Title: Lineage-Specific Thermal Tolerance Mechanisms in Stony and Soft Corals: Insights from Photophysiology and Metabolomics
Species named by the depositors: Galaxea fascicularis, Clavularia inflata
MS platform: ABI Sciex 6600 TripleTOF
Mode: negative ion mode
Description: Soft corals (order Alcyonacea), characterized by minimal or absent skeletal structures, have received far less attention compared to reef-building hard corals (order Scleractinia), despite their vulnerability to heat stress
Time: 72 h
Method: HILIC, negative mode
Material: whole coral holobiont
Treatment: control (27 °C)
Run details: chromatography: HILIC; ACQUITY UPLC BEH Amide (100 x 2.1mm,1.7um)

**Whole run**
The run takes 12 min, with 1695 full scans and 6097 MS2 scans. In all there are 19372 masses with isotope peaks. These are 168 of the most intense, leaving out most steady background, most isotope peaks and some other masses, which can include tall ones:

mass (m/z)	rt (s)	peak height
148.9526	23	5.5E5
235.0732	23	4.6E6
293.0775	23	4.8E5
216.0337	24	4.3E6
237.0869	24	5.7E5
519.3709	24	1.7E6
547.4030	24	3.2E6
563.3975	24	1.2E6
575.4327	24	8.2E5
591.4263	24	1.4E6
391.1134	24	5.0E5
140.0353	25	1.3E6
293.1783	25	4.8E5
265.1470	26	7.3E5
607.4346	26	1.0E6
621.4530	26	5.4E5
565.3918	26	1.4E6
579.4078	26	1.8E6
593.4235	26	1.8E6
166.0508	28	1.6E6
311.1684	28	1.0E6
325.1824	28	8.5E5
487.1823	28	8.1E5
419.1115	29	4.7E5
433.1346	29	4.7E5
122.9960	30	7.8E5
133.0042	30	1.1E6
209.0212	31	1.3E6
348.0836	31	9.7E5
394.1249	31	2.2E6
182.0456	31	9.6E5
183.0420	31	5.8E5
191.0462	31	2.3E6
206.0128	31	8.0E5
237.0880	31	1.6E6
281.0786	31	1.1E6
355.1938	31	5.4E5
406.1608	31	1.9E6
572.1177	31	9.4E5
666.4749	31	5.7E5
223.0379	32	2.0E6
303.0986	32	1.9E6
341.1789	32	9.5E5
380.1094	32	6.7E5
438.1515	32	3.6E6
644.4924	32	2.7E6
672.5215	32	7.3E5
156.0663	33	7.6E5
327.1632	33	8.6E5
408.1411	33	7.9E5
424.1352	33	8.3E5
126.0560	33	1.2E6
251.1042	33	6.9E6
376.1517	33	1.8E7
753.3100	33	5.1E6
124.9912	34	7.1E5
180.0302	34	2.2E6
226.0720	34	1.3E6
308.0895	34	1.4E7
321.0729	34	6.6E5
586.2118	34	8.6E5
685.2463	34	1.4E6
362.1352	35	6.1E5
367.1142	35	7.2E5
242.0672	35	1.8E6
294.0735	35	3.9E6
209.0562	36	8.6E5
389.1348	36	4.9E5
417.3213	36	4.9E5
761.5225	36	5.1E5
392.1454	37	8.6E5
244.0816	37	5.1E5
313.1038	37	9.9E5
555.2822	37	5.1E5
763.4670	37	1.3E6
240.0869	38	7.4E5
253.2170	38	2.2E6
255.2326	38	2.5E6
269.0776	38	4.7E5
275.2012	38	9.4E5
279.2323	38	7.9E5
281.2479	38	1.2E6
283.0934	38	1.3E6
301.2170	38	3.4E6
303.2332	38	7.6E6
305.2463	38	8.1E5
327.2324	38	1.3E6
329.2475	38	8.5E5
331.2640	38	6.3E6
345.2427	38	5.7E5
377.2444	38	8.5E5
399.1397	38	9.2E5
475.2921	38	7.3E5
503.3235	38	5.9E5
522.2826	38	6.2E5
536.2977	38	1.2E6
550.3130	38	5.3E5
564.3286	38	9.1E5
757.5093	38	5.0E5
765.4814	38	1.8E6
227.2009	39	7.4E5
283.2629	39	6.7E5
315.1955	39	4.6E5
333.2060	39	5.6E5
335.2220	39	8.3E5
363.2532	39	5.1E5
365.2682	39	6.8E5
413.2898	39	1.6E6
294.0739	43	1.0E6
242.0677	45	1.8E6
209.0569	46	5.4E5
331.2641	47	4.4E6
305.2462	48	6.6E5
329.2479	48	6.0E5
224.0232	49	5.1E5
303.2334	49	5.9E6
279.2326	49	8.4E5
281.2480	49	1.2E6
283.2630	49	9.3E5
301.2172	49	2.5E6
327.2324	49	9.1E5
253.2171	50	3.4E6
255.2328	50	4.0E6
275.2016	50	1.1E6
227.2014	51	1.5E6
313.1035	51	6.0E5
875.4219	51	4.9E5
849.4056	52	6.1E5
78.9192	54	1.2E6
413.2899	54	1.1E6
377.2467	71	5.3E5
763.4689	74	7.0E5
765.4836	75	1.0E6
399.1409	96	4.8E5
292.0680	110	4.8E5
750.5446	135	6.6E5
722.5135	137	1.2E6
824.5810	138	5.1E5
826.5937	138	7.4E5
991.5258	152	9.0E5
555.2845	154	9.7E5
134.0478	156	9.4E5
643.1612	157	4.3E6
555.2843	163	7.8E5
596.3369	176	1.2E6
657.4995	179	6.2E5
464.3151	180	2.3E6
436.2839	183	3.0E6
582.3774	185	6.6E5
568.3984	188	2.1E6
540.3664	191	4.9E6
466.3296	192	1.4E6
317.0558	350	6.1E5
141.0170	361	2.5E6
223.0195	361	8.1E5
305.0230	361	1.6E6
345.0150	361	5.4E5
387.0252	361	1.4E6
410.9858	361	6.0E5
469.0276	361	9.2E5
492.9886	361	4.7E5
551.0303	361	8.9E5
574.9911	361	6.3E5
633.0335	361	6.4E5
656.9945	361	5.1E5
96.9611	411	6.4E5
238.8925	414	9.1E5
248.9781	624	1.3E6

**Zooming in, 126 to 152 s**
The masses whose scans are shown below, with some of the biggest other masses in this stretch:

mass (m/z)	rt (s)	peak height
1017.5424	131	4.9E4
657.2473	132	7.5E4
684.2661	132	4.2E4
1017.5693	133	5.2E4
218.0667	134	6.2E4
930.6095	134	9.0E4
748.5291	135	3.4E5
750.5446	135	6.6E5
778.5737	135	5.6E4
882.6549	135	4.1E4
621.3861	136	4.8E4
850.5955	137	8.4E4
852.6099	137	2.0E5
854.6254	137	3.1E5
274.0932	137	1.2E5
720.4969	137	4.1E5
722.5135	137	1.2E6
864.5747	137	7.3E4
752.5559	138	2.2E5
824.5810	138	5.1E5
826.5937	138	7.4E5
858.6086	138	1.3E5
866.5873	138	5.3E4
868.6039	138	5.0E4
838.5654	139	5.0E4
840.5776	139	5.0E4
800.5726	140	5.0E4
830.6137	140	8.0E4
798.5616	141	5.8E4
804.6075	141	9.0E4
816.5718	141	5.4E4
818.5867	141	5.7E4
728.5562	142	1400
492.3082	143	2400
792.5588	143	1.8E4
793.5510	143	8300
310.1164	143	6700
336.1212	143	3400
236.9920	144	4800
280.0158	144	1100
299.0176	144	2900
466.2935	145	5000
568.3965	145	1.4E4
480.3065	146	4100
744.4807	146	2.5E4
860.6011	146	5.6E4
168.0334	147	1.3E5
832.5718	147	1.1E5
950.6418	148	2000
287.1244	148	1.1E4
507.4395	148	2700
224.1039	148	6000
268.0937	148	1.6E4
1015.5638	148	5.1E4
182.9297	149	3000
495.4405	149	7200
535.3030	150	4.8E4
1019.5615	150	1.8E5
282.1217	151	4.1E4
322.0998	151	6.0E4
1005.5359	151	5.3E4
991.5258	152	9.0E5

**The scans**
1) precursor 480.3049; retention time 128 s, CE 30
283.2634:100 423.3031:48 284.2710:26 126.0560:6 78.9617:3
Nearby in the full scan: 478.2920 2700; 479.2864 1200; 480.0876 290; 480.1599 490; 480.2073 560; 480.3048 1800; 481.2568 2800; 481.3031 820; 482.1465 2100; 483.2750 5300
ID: Likely the lipid LPE 18:0 (C23H48NO7P, [M-H]-).
Annotated peaks: 283.2634 C18H35O2-; 126.0560 C6H8NO2-

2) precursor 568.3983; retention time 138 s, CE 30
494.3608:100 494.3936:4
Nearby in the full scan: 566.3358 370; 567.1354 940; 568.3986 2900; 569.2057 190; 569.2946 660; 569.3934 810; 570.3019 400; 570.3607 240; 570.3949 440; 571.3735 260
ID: Likely formula C26H56NO6P ([M+CH3COO]-, ion C28H59NO8P-). Class: Glycerophospholipids. This scan alone may not settle the call.
Annotated peaks: 494.3936 C26H57NO5P-; 494.3608 C25H53NO6P-

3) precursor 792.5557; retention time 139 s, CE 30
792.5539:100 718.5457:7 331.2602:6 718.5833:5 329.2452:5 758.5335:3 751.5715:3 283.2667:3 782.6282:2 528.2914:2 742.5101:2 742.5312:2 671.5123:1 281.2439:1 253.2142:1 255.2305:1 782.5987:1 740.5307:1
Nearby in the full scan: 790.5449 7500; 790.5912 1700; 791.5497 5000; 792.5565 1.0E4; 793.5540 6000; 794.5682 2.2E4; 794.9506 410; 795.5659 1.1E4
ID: Tentative composition C45H79NO8P-. Class: Glycerophospholipids.
Annotated peaks: 792.5539 C45H79NO8P- precursor; 742.5101 C44H73NO6P-; 331.2602 C22H35O2-; 329.2452 C22H33O2-; 283.2667 C18H35O2-; 255.2305 C16H31O2-; 253.2142 C16H29O2-

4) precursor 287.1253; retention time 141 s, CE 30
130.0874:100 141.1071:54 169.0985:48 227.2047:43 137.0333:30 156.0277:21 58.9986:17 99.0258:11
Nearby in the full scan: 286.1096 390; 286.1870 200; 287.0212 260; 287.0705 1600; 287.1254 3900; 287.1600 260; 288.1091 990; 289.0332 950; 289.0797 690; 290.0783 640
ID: Likely formula C12H20N2O6 ([M-H]-, ion C12H19N2O6-). Class: Carboxylic acids and derivatives. This scan alone may not settle the call.
Annotated peaks: 169.0985 C8H13N2O2-; 130.0874 C6H12NO2-

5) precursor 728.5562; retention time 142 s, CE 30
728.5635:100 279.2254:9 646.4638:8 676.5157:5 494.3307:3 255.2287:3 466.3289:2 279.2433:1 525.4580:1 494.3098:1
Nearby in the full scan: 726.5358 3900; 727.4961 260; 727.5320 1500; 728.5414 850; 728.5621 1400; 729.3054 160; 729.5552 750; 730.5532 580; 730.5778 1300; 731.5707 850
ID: Tentative composition C41H79NO7P-.
Annotated peaks: 728.5635 C41H79NO7P- precursor; 494.3307 C24H49NO7P-; 466.3289 C23H49NO6P-

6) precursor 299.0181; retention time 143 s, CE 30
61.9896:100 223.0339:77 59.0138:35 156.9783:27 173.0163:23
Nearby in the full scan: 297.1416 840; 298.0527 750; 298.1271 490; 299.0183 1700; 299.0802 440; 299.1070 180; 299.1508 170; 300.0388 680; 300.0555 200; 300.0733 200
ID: By mass alone: 59.0138 C2H3O2-. Formula candidates: C9H8N4O6P- 0.50. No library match.

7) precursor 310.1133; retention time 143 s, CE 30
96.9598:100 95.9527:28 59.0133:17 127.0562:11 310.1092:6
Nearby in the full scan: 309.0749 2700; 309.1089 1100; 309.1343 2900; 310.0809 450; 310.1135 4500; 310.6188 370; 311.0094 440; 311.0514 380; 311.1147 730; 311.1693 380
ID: By mass alone: 59.0133 C2H3O2-. Formula candidates: C15H20NO4S- 0.30. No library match.

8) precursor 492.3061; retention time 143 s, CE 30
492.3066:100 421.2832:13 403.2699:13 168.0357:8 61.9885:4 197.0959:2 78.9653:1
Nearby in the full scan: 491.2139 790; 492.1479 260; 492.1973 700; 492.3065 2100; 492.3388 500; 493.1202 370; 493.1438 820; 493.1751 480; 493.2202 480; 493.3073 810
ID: Formula candidates: C24H47NO7P- 0.63. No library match.

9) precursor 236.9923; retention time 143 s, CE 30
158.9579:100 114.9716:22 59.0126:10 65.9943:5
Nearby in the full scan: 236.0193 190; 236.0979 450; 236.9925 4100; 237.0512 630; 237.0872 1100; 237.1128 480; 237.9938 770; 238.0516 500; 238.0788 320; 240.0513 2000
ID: Likely inorganic or metal-containing ion.

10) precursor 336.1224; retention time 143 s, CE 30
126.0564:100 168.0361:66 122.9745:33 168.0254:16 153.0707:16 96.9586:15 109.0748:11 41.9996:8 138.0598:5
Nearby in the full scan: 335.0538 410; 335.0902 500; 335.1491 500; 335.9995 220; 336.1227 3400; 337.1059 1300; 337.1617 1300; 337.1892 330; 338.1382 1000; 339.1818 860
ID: Formula candidates: C12H22N3O6S- 0.21. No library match.

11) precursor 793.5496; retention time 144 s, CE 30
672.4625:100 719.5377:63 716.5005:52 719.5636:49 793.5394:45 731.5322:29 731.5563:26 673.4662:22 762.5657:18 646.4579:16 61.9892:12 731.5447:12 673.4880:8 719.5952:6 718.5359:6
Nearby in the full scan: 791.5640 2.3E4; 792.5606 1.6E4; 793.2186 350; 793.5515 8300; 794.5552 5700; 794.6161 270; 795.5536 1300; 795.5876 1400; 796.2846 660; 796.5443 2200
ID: Tentative composition C45H79NO8P-. The selected precursor is its M+1 isotope peak.

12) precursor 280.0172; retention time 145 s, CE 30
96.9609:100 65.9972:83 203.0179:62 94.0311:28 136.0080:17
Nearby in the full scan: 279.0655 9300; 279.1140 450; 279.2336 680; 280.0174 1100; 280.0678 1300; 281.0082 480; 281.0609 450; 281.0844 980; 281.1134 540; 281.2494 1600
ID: No confident formula. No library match. The spectrum may be mixed.

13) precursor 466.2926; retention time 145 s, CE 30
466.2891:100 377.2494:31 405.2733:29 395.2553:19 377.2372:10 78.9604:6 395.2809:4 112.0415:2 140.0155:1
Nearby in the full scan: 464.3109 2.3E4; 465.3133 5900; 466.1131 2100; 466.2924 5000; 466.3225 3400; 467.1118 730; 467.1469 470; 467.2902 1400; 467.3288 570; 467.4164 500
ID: Formula candidates: C22H45NO7P- 0.57. The first would be C22H46NO7P as [M-H]-. Under C22H45NO7P-: assigned ions: 395.2553 C19H40O6P-, 112.0415 C5H6NO2-, 78.9604 O3P-. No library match. The spectrum may be mixed.

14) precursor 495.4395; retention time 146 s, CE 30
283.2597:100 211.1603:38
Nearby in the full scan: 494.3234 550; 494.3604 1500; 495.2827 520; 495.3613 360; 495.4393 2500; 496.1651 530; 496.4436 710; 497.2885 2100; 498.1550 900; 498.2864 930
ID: Tentative composition C31H59O4-. This scan alone may not settle the call. Much of the strong signal is not assigned to this ion.

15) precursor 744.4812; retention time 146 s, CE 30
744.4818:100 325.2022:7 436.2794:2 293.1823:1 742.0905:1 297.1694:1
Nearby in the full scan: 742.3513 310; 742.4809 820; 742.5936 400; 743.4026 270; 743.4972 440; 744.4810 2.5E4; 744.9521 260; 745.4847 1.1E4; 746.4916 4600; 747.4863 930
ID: Tentatively CCCCCCCCCCCCCCC=COCC(COP(=O)(O)OCCN)OC(=O)CC=CCC1C(O)CC(O)C1C=CC(O)CCCCC or a related isomer (C39H72NO10P, [M-H]-). Class: Glycerophospholipids.
Candidates for C39H72NO10P [M-H]-, with the chance of each: CCCCCCCCCCCCCCC=COCC(COP(=O)(O)OCCN)OC(=O)CC=CCC1C(O)CC(O)C1C=CC(O)CCCCC (40%); CCCCCCCCCCCCCCC=COC(COC(=O)CC=CCC1C(O)CC(O)C1C=CC(O)CCCCC)COP(=O)(O)OCCN (37%); none of these (23%)
Annotated peaks: 744.4818 C39H71NO10P- precursor; 436.2794 C21H43NO6P-; 325.2022 C18H29O5-; 297.1694 C16H25O5-

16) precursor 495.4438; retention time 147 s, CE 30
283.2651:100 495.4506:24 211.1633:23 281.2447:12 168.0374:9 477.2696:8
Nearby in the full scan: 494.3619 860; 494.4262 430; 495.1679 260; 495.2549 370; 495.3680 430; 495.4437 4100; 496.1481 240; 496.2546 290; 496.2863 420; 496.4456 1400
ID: Likely formula C31H60O4 ([M-H]-, ion C31H59O4-). Class: Fatty Acyls. This scan alone may not settle the call.
Candidates for C31H60O4 [M-H]-, with the chance of each: 7-octadecanoyloxytridecanoic acid, CCCCCCCCCCCCCCCCCC(=O)OC(CCCCCC)CCCCCC(=O)O (43%); 3-octadecanoyloxytridecanoic acid, CCCCCCCCCCCCCCCCCC(=O)OC(CCCCCCCCCC)CC(=O)O (15%); none of these (42%)
Annotated peaks: 283.2651 C18H35O2-

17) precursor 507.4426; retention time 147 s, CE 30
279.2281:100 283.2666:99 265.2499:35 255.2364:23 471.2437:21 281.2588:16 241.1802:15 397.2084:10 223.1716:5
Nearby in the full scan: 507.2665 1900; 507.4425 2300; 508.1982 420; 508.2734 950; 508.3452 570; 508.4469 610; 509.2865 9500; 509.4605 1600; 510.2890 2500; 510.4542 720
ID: Tentative composition C32H59O4-. This scan alone may not settle the call. Much of the strong signal is not assigned to this ion. The spectrum may be mixed.

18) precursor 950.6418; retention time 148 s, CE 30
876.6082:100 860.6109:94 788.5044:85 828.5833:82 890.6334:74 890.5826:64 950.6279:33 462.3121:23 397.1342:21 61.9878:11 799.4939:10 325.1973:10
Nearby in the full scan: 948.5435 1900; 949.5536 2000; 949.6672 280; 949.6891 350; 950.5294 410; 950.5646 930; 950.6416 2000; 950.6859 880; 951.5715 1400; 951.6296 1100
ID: Tentative composition C51H94NNaO11P-. Another ion of the same compound would help confirm this. The spectrum may be mixed.
Annotated peaks: 890.5826 C48H86NNaO10P-

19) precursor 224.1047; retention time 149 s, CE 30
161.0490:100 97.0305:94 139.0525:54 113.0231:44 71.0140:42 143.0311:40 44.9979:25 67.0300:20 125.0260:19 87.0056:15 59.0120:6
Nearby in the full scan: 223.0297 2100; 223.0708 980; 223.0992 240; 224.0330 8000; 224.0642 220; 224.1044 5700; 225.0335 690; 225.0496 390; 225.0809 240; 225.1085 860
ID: Formula candidates: C10H14N3O3- 0.51. The first would be C10H15N3O3 as [M-H]-. Under C10H14N3O3-: assigned ions: 139.0525 C6H7N2O2-, 125.0260 C6H5O3-, 97.0305 C5H5O2-, 71.0140 C3H3O2-, 67.0300 C3H3N2-, 44.9979 CHO2-. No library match. The spectrum may be mixed.

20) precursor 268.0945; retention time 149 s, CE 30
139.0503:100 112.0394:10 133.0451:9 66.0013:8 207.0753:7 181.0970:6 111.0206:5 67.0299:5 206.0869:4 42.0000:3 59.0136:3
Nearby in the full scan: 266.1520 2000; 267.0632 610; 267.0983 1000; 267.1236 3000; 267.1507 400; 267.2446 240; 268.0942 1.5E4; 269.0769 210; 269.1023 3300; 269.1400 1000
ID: Likely formula C11H15N3O5 ([M-H]-, ion C11H14N3O5-). Class: Carboxylic acids and derivatives.
Annotated peaks: 207.0753 C10H11N2O3-; 181.0970 C9H13N2O2-; 139.0503 C6H7N2O2-; 112.0394 C5H6NO2-; 111.0206 C4H3N2O2-; 67.0299 C3H3N2-

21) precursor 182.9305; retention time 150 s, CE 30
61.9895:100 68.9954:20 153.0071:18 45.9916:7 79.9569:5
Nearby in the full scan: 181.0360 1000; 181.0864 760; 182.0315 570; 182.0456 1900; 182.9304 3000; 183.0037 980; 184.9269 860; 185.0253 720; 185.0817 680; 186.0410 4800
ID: Likely inorganic or metal-containing ion.

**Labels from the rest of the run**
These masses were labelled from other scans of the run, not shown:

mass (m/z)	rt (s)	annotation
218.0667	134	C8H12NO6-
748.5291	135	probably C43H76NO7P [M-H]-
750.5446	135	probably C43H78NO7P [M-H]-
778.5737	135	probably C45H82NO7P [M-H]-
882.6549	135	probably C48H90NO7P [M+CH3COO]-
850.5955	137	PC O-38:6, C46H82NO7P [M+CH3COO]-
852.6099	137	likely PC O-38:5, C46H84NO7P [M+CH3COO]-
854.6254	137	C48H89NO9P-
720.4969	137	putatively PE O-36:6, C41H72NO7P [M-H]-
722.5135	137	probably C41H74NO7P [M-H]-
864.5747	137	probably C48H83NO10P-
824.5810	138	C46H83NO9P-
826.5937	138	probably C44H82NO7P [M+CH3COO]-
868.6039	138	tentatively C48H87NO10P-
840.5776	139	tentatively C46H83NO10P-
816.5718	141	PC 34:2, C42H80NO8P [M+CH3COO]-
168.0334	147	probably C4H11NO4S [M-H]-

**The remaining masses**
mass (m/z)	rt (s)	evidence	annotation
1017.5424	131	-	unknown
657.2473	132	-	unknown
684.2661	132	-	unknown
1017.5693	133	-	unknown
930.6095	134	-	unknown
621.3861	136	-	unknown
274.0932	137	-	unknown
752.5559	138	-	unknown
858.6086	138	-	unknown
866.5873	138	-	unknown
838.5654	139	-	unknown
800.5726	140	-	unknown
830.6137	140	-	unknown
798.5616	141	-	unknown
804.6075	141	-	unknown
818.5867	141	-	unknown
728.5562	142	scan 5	tentatively C41H79NO7P-
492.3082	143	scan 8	unknown
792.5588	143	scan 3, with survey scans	probably an isotope peak of 790.5605, and not the ion that its scan alone suggests
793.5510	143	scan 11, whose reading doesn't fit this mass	unknown
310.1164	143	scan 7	unknown
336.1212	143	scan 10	unknown
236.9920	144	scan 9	probably an inorganic or metal-containing ion
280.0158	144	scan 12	unknown
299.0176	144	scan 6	unknown
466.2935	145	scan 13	unknown
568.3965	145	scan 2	probably C26H56NO6P [M+CH3COO]-
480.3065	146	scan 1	likely LPE 18:0, C23H48NO7P [M-H]-
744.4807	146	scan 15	tentatively CCCCCCCCCCCCCCC=COCC(COP(=O)(O)OCCN)OC(=O)CC=CCC1C(O)CC(O)C1C=CC(O)CCCCC or an isomer, C39H72NO10P [M-H]-
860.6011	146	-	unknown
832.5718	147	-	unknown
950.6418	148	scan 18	tentatively C51H94NNaO11P- (the spectrum may be mixed)
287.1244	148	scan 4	probably C12H20N2O6 [M-H]-
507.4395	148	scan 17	tentatively C32H59O4- (the spectrum may be mixed)
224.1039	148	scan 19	unknown
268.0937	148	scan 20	probably C11H15N3O5 [M-H]-
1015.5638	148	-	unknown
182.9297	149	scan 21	probably an inorganic or metal-containing ion
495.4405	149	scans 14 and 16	probably C31H60O4 [M-H]-
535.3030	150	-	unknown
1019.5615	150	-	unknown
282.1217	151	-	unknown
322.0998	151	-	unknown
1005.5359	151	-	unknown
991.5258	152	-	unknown